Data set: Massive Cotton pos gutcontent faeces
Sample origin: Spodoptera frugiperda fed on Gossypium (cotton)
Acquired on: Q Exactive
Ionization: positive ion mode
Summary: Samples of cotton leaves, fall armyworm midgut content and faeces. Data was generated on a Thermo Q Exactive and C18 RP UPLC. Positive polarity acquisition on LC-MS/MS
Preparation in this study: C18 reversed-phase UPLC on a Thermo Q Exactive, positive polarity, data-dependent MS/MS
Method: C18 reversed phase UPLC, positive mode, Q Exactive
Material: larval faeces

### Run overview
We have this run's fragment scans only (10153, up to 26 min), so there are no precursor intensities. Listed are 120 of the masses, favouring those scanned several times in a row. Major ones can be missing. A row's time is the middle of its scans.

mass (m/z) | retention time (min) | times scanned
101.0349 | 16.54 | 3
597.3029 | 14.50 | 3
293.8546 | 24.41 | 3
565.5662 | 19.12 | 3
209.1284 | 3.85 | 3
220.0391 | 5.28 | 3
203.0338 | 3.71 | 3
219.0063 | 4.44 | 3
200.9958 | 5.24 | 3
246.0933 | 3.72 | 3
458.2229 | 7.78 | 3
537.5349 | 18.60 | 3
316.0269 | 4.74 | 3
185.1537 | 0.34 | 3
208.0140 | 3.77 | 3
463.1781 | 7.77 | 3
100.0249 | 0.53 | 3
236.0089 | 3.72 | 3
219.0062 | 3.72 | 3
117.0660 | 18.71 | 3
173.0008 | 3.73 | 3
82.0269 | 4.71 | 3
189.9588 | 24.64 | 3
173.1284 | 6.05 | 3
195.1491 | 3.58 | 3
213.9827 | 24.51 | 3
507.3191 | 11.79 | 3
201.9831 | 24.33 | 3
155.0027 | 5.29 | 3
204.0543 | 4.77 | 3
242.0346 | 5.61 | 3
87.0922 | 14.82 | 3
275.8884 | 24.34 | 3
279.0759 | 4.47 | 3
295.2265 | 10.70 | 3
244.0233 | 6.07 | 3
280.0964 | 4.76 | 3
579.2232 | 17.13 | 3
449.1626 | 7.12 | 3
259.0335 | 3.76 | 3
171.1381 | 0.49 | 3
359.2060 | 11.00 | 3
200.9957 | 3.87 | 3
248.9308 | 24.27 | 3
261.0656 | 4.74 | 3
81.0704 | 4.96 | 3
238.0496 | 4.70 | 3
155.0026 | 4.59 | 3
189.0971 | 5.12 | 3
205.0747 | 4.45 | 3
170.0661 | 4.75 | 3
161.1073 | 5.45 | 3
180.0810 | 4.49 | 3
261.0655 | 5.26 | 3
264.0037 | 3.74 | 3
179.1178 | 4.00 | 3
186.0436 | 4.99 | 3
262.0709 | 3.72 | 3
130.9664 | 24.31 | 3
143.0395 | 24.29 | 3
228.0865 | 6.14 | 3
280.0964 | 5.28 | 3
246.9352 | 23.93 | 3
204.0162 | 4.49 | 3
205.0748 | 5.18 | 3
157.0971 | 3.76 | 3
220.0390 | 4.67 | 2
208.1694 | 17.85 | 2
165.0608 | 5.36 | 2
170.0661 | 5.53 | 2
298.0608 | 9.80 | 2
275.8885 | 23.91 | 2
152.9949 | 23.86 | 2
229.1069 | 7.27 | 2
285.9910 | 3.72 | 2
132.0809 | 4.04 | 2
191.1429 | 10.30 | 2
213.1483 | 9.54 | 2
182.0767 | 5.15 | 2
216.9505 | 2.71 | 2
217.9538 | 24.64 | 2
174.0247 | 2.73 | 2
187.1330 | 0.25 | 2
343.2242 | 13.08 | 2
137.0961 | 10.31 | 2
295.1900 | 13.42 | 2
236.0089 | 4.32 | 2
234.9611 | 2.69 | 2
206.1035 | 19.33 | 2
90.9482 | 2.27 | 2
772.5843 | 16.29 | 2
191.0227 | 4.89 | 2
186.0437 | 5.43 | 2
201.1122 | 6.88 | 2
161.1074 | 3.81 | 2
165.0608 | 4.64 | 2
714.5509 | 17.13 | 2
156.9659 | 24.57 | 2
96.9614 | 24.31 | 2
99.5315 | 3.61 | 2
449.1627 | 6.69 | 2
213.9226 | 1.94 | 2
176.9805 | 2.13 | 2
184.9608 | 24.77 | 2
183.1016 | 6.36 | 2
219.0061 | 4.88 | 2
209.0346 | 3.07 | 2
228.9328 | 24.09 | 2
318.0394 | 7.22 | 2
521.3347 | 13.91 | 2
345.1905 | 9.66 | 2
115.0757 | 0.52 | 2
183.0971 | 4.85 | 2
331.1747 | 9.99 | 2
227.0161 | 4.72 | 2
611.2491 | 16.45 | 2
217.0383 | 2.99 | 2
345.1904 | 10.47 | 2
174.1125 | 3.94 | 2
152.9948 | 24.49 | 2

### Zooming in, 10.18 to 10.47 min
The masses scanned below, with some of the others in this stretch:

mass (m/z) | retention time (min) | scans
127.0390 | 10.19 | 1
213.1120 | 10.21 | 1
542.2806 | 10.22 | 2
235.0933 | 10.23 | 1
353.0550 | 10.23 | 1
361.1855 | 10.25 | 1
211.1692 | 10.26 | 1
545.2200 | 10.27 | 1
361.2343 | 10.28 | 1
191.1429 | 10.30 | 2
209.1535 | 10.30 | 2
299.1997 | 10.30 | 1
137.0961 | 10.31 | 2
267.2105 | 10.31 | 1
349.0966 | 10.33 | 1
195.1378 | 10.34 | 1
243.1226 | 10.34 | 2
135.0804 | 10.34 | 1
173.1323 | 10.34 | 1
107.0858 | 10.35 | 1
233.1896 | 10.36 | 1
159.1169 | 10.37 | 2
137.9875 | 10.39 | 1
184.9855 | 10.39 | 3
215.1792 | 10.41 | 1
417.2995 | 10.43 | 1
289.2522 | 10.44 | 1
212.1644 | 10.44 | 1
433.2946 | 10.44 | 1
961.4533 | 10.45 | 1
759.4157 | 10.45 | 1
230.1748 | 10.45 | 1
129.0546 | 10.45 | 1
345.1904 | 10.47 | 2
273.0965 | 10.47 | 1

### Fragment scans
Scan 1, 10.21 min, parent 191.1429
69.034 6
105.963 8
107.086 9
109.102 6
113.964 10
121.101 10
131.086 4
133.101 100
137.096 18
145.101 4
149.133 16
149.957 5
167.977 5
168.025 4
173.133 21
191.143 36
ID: Ion formula C13H19O+; adduct and structure open.
Assigned peaks: 69.034 = C4H5O+ | 107.086 = C8H11+ (C5H8O lost) | 109.102 = C8H13+ (C5H6O lost) | 121.101 = C9H13+ (C4H6O lost) | 131.086 = C10H11+ (C3H8O lost) | 133.101 = C10H13+ (C3H6O lost) | 137.096 = C9H13O+ (C4H6 lost) | 145.101 = C11H13+ (C2H6O lost) | 149.133 = C11H17+ (C2H2O lost) | 173.133 = C13H17+ (H2O lost) | 191.143 = precursor

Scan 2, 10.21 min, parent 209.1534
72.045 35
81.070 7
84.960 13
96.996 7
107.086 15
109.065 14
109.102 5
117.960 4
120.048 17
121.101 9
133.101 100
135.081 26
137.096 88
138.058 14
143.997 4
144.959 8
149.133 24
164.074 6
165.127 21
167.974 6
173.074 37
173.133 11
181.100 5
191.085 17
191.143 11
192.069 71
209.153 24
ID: Ion formula C13H21O2+; adduct and structure open.
Candidates for C13H20O2 [M+H]+, with the chance of each: CC(=O)C=CC12OC1(C)CCCC2(C)C 25% | CC1=CC(=O)CC(C)(C)C1C=CC(C)O 11% | 3,5,5-trimethyl-4-(3-oxobutyl)cyclohex-2-en-1-one, CC(=O)CCC1C(C)=CC(=O)CC1(C)C 6% | CC1=CC(=O)CC(C)(C)C1=CCC(C)O 5% | none of these 53%
Assigned peaks: 81.070 = C6H9+ | 107.086 = C8H11+ | 109.065 = C7H9O+ | 109.102 = C8H13+ | 121.101 = C9H13+ (C4H8O2 lost) | 133.101 = C10H13+ (C3H8O2 lost) | 135.081 = C9H11O+ (C4H10O lost) | 137.096 = C9H13O+ (C4H8O lost) | 149.133 = C11H17+ (C2H4O2 lost) | 165.127 = C11H17O+ (C2H4O lost) | 173.133 = C13H17+ (2 H2O lost) | 191.143 = C13H19O+ (H2O lost) | 209.153 = precursor

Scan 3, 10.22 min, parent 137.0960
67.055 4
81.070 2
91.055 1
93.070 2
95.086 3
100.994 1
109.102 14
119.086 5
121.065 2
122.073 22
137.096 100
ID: Ion formula C9H13O+; adduct and structure open.
Assigned peaks: 67.055 = C5H7+ (C4H6O lost) | 81.070 = C6H9+ (C3H4O lost) | 91.055 = C7H7+ (C2H6O lost) | 93.070 = C7H9+ (C2H4O lost) | 95.086 = C7H11+ (C2H2O lost) | 109.102 = C8H13+ (CO lost) | 119.086 = C9H11+ (H2O lost) | 121.065 = C8H9O+ (CH4 lost) | 122.073 = C8H10O+• | 137.096 = precursor

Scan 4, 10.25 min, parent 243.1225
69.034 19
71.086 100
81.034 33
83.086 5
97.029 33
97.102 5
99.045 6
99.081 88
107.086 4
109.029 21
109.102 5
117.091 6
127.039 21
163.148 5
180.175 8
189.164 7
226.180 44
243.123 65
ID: Ion formula C12H19O5+; adduct and structure open.
Assigned peaks: 69.034 = C4H5O+ | 71.086 = C5H11+ | 81.034 = C5H5O+ | 83.086 = C6H11+ | 97.029 = C5H5O2+ | 97.102 = C7H13+ | 99.045 = C5H7O2+ | 99.081 = C6H11O+ | 107.086 = C8H11+ | 109.029 = C6H5O2+ | 109.102 = C8H13+ | 117.091 = C6H13O2+ | 127.039 = C6H7O3+ | 243.123 = precursor

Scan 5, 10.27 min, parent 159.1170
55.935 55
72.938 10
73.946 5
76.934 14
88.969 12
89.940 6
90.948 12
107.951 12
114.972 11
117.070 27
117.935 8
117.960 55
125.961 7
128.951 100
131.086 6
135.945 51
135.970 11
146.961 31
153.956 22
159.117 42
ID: Reads as inorganic or metal-containing ion. This scan alone may not settle the call.

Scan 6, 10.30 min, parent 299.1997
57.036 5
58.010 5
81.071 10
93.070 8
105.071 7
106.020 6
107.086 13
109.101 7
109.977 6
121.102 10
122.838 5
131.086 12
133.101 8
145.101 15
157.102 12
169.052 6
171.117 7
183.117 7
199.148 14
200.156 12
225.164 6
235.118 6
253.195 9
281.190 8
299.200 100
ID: Ion formula C20H27O2+; adduct and structure open.
Assigned peaks: 81.071 = C6H9+ | 93.070 = C7H9+ | 105.071 = C8H9+ | 107.086 = C8H11+ | 109.101 = C8H13+ | 121.102 = C9H13+ | 131.086 = C10H11+ | 133.101 = C10H13+ | 145.101 = C11H13+ | 157.102 = C12H13+ | 171.117 = C13H15+ | 183.117 = C14H15+ | 199.148 = C15H19+ | 200.156 = C15H20+• | 225.164 = C17H21+ (C3H6O2 lost) | 253.195 = C19H25+ (CH2O2 lost) | 281.190 = C20H25O+ (H2O lost) | 299.200 = precursor

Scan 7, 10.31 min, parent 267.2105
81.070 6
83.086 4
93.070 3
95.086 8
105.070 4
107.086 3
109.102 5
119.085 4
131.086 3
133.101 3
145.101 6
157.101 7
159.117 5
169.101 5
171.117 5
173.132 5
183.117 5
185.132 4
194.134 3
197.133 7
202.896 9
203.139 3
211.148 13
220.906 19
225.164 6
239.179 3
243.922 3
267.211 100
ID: Ion formula C20H27+; adduct and structure open.
Assigned peaks: 81.070 = C6H9+ | 83.086 = C6H11+ | 93.070 = C7H9+ | 95.086 = C7H11+ | 105.070 = C8H9+ | 107.086 = C8H11+ | 109.102 = C8H13+ | 119.085 = C9H11+ | 131.086 = C10H11+ | 133.101 = C10H13+ | 145.101 = C11H13+ | 157.101 = C12H13+ | 159.117 = C12H15+ | 169.101 = C13H13+ (C7H14 lost) | 171.117 = C13H15+ (C7H12 lost) | 173.132 = C13H17+ (C7H10 lost) | 183.117 = C14H15+ (C6H12 lost) | 185.132 = C14H17+ (C6H10 lost) | 197.133 = C15H17+ (C5H10 lost) | 211.148 = C16H19+ (C4H8 lost) | 225.164 = C17H21+ (C3H6 lost) | 239.179 = C18H23+ (C2H4 lost) | 267.211 = precursor

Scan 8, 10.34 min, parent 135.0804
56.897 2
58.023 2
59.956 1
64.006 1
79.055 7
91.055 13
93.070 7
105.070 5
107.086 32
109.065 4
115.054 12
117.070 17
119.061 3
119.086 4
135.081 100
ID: Ion formula C9H11O+; adduct and structure open.
Assigned peaks: 79.055 = C6H7+ (C3H4O lost) | 91.055 = C7H7+ (C2H4O lost) | 93.070 = C7H9+ (C2H2O lost) | 105.070 = C8H9+ (CH2O lost) | 107.086 = C8H11+ (CO lost) | 109.065 = C7H9O+ (C2H2 lost) | 117.070 = C9H9+ (H2O lost) | 135.081 = precursor

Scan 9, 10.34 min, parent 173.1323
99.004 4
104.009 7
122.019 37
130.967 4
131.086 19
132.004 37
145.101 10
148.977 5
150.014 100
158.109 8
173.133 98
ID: Tentative composition C13H17+. Possibly formed in the source. Some main peaks are unassigned, so the spectrum may be mixed.

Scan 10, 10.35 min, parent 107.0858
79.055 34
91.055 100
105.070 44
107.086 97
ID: Ion formula C8H11+; adduct and structure open.
Candidates for C8H12O [M+H-H2O]+, with the chance of each: 2,5-dimethylcyclohexa-2,4-dien-1-ol, CC1=CC=C(C)C(O)C1 7% | 1,5-dimethylcyclohexa-2,4-dien-1-ol, CC1=CC=CC(C)(O)C1 6% | 1,4-dimethylcyclohexa-2,4-dien-1-ol, CC1=CCC(C)(O)C=C1 5% | none of these 82%
Assigned peaks: 79.055 = C6H7+ (C2H4 lost) | 91.055 = C7H7+ (CH4 lost) | 107.086 = precursor

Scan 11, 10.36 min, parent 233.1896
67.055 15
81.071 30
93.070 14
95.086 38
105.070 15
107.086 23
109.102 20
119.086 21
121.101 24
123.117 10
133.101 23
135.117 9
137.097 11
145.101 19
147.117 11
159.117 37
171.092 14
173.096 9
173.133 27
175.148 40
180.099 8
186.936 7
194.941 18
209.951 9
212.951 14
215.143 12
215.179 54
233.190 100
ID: Ion formula C16H25O+; adduct and structure open.
Assigned peaks: 67.055 = C5H7+ | 81.071 = C6H9+ | 93.070 = C7H9+ | 95.086 = C7H11+ | 105.070 = C8H9+ | 107.086 = C8H11+ | 109.102 = C8H13+ | 119.086 = C9H11+ | 121.101 = C9H13+ | 123.117 = C9H15+ | 133.101 = C10H13+ | 135.117 = C10H15+ (C6H10O lost) | 137.097 = C9H13O+ (C7H12 lost) | 145.101 = C11H13+ (C5H12O lost) | 147.117 = C11H15+ (C5H10O lost) | 159.117 = C12H15+ (C4H10O lost) | 173.133 = C13H17+ (C3H8O lost) | 175.148 = C13H19+ (C3H6O lost) | 215.179 = C16H23+ (H2O lost) | 233.190 = precursor

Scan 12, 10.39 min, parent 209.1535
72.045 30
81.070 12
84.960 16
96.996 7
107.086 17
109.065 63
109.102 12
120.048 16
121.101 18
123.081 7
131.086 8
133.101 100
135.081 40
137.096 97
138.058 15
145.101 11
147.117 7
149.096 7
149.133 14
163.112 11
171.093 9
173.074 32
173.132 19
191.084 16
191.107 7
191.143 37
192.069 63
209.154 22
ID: Ion formula C13H21O2+; adduct and structure open.
Candidates for C13H20O2 [M+H]+, with the chance of each: CC(=O)C=CC12OC1(C)CCCC2(C)C 25% | CC1=CC(=O)CC(C)(C)C1C=CC(C)O 13% | CC1=CC(=O)CC(C)(C)C1=CCC(C)O 5% | none of these 57%
Assigned peaks: 81.070 = C6H9+ | 107.086 = C8H11+ | 109.065 = C7H9O+ | 109.102 = C8H13+ | 121.101 = C9H13+ (C4H8O2 lost) | 123.081 = C8H11O+ (C5H10O lost) | 131.086 = C10H11+ | 133.101 = C10H13+ (C3H8O2 lost) | 135.081 = C9H11O+ (C4H10O lost) | 137.096 = C9H13O+ (C4H8O lost) | 145.101 = C11H13+ | 147.117 = C11H15+ (C2H6O2 lost) | 149.096 = C10H13O+ (C3H8O lost) | 149.133 = C11H17+ (C2H4O2 lost) | 163.112 = C11H15O+ (C2H6O lost) | 173.132 = C13H17+ (2 H2O lost) | 191.143 = C13H19O+ (H2O lost) | 209.154 = precursor

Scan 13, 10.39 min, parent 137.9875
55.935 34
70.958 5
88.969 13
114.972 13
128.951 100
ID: Reads as inorganic or metal-containing ion.

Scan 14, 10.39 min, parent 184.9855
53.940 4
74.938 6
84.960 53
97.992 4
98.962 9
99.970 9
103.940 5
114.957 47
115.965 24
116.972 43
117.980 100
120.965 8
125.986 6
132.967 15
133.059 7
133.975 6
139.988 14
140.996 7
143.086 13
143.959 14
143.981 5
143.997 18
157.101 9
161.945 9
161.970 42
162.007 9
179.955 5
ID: Reads as inorganic or metal-containing ion.

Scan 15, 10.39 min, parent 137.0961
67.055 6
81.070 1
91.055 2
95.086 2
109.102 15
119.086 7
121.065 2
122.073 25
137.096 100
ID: Ion formula C9H13O+; adduct and structure open.
Assigned peaks: 67.055 = C5H7+ (C4H6O lost) | 81.070 = C6H9+ (C3H4O lost) | 91.055 = C7H7+ (C2H6O lost) | 95.086 = C7H11+ (C2H2O lost) | 109.102 = C8H13+ (CO lost) | 119.086 = C9H11+ (H2O lost) | 121.065 = C8H9O+ (CH4 lost) | 122.073 = C8H10O+• | 137.096 = precursor

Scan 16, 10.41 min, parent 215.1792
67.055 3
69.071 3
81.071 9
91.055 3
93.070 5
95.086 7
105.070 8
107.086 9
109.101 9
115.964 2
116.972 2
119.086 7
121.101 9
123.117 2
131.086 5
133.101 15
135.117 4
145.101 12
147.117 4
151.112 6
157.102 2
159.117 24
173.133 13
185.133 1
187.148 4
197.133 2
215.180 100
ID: Ion formula C16H23+; adduct and structure open.
Assigned peaks: 67.055 = C5H7+ | 69.071 = C5H9+ | 81.071 = C6H9+ | 91.055 = C7H7+ | 93.070 = C7H9+ | 95.086 = C7H11+ | 105.070 = C8H9+ | 107.086 = C8H11+ | 109.101 = C8H13+ | 119.086 = C9H11+ (C7H12 lost) | 121.101 = C9H13+ (C7H10 lost) | 123.117 = C9H15+ (C7H8 lost) | 131.086 = C10H11+ (C6H12 lost) | 133.101 = C10H13+ (C6H10 lost) | 135.117 = C10H15+ (C6H8 lost) | 145.101 = C11H13+ (C5H10 lost) | 147.117 = C11H15+ (C5H8 lost) | 157.102 = C12H13+ (C4H10 lost) | 159.117 = C12H15+ (C4H8 lost) | 173.133 = C13H17+ (C3H6 lost) | 185.133 = C14H17+ (C2H6 lost) | 215.180 = precursor

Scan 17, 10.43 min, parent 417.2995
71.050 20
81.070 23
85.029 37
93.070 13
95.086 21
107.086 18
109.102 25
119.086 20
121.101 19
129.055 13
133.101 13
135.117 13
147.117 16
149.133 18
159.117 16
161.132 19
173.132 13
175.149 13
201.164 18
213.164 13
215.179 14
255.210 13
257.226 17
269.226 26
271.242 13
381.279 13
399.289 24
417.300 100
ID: Ion formula C26H41O4+; adduct and structure open.
Assigned peaks: 71.050 = C4H7O+ | 81.070 = C6H9+ | 85.029 = C4H5O2+ | 93.070 = C7H9+ | 95.086 = C7H11+ | 107.086 = C8H11+ | 109.102 = C8H13+ | 119.086 = C9H11+ | 121.101 = C9H13+ | 129.055 = C6H9O3+ | 133.101 = C10H13+ | 135.117 = C10H15+ | 147.117 = C11H15+ | 149.133 = C11H17+ | 159.117 = C12H15+ | 161.132 = C12H17+ | 173.132 = C13H17+ | 175.149 = C13H19+ | 201.164 = C15H21+ | 213.164 = C16H21+ | 215.179 = C16H23+ | 257.226 = C19H29+ | 269.226 = C20H29+ | 381.279 = C26H37O2+ (2 H2O lost) | 399.289 = C26H39O3+ (H2O lost) | 417.300 = precursor

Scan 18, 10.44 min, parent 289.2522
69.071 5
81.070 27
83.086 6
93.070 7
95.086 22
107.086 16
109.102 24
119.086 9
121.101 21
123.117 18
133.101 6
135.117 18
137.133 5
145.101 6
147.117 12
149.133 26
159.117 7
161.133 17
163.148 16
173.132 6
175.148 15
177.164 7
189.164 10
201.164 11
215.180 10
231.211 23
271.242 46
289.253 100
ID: Ion formula C20H33O+; adduct and structure open.
Assigned peaks: 69.071 = C5H9+ | 81.070 = C6H9+ | 83.086 = C6H11+ | 93.070 = C7H9+ | 95.086 = C7H11+ | 107.086 = C8H11+ | 109.102 = C8H13+ | 119.086 = C9H11+ | 121.101 = C9H13+ | 123.117 = C9H15+ | 133.101 = C10H13+ | 135.117 = C10H15+ | 137.133 = C10H17+ | 145.101 = C11H13+ | 147.117 = C11H15+ | 149.133 = C11H17+ | 159.117 = C12H15+ | 161.133 = C12H17+ | 163.148 = C12H19+ | 173.132 = C13H17+ | 175.148 = C13H19+ | 177.164 = C13H21+ | 189.164 = C14H21+ | 201.164 = C15H21+ (C5H12O lost) | 215.180 = C16H23+ (C4H10O lost) | 231.211 = C17H27+ (C3H6O lost) | 271.242 = C20H31+ (H2O lost) | 289.253 = precursor

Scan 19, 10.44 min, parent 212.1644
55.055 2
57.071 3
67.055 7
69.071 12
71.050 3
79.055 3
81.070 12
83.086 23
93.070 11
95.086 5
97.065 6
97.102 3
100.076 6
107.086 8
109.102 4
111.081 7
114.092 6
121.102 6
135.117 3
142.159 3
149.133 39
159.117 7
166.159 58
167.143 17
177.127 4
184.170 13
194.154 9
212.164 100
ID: Ion formula C12H22NO2+; adduct and structure open.
Assigned peaks: 55.055 = C4H7+ | 57.071 = C4H9+ | 67.055 = C5H7+ | 69.071 = C5H9+ | 71.050 = C4H7O+ | 79.055 = C6H7+ | 81.070 = C6H9+ | 83.086 = C6H11+ | 93.070 = C7H9+ | 95.086 = C7H11+ | 97.065 = C6H9O+ | 97.102 = C7H13+ | 100.076 = C5H10NO+ | 107.086 = C8H11+ | 109.102 = C8H13+ | 111.081 = C7H11O+ | 114.092 = C6H12NO+ (C6H10O lost) | 121.102 = C9H13+ (C3H9NO2 lost) | 135.117 = C10H15+ (C2H7NO2 lost) | 142.159 = C9H20N+ (C3H2O2 lost) | 149.133 = C11H17+ (CH5NO2 lost) | 159.117 = C12H15+ (2 H2O + NH3 lost) | 166.159 = C11H20N+ (CH2O2 lost) | 167.143 = C11H19O+ (CH3NO lost) | 177.127 = C12H17O+ (H2O + NH3 lost) | 184.170 = C11H22NO+ (CO lost) | 194.154 = C12H20NO+ (H2O lost) | 212.164 = precursor

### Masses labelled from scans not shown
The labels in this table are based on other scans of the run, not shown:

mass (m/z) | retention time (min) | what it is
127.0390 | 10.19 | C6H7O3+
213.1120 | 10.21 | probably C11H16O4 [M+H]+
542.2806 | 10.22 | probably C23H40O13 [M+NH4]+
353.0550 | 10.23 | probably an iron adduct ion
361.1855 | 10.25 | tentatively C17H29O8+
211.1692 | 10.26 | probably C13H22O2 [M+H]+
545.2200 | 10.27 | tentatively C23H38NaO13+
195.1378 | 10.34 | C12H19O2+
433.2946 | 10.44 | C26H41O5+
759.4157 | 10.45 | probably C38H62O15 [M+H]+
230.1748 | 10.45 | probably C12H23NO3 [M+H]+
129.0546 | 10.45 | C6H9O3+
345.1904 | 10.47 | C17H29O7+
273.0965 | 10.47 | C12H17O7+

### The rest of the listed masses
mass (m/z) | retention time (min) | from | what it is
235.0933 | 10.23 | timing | probably [M+Na]+ of the molecule that gives 213.1120 (C11H16O4)
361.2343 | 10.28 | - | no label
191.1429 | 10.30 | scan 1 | C13H19O+
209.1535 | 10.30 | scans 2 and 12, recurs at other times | C13H21O2+ (perhaps background, or a peak's tail)
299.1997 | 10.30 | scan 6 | C20H27O2+
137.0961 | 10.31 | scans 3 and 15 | C9H13O+
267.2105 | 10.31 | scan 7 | C20H27+
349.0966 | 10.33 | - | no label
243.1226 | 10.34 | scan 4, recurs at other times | C12H19O5+ (perhaps background, or a peak's tail)
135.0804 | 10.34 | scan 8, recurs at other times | C9H11O+ (perhaps background, or a peak's tail)
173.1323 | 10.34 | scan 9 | tentatively C13H17+ (the spectrum may be mixed)
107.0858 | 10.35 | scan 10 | C8H11+
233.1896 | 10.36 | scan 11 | C16H25O+
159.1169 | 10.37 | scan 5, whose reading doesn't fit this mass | no label
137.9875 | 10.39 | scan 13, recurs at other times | probably an inorganic or metal-containing ion (perhaps background, or a peak's tail)
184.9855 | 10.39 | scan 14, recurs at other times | probably an inorganic or metal-containing ion (perhaps background, or a peak's tail)
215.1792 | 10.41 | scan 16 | C16H23+
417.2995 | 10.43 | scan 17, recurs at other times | C26H41O4+ (perhaps background, or a peak's tail)
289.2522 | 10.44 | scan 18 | C20H33O+
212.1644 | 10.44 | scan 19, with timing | probably [M+H-H2O]+ of the molecule that gives 230.1748 (C12H23NO3)
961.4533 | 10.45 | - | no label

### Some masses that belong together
- At 10.21 min, 2 masses probably come from one molecule, C11H16O4: 213.1120 [M+H]+ and 235.0933 [M+Na]+.
- At 10.45 min, 2 masses probably come from one molecule, C12H23NO3: 230.1748 [M+H]+ and 212.1644 [M+H-H2O]+.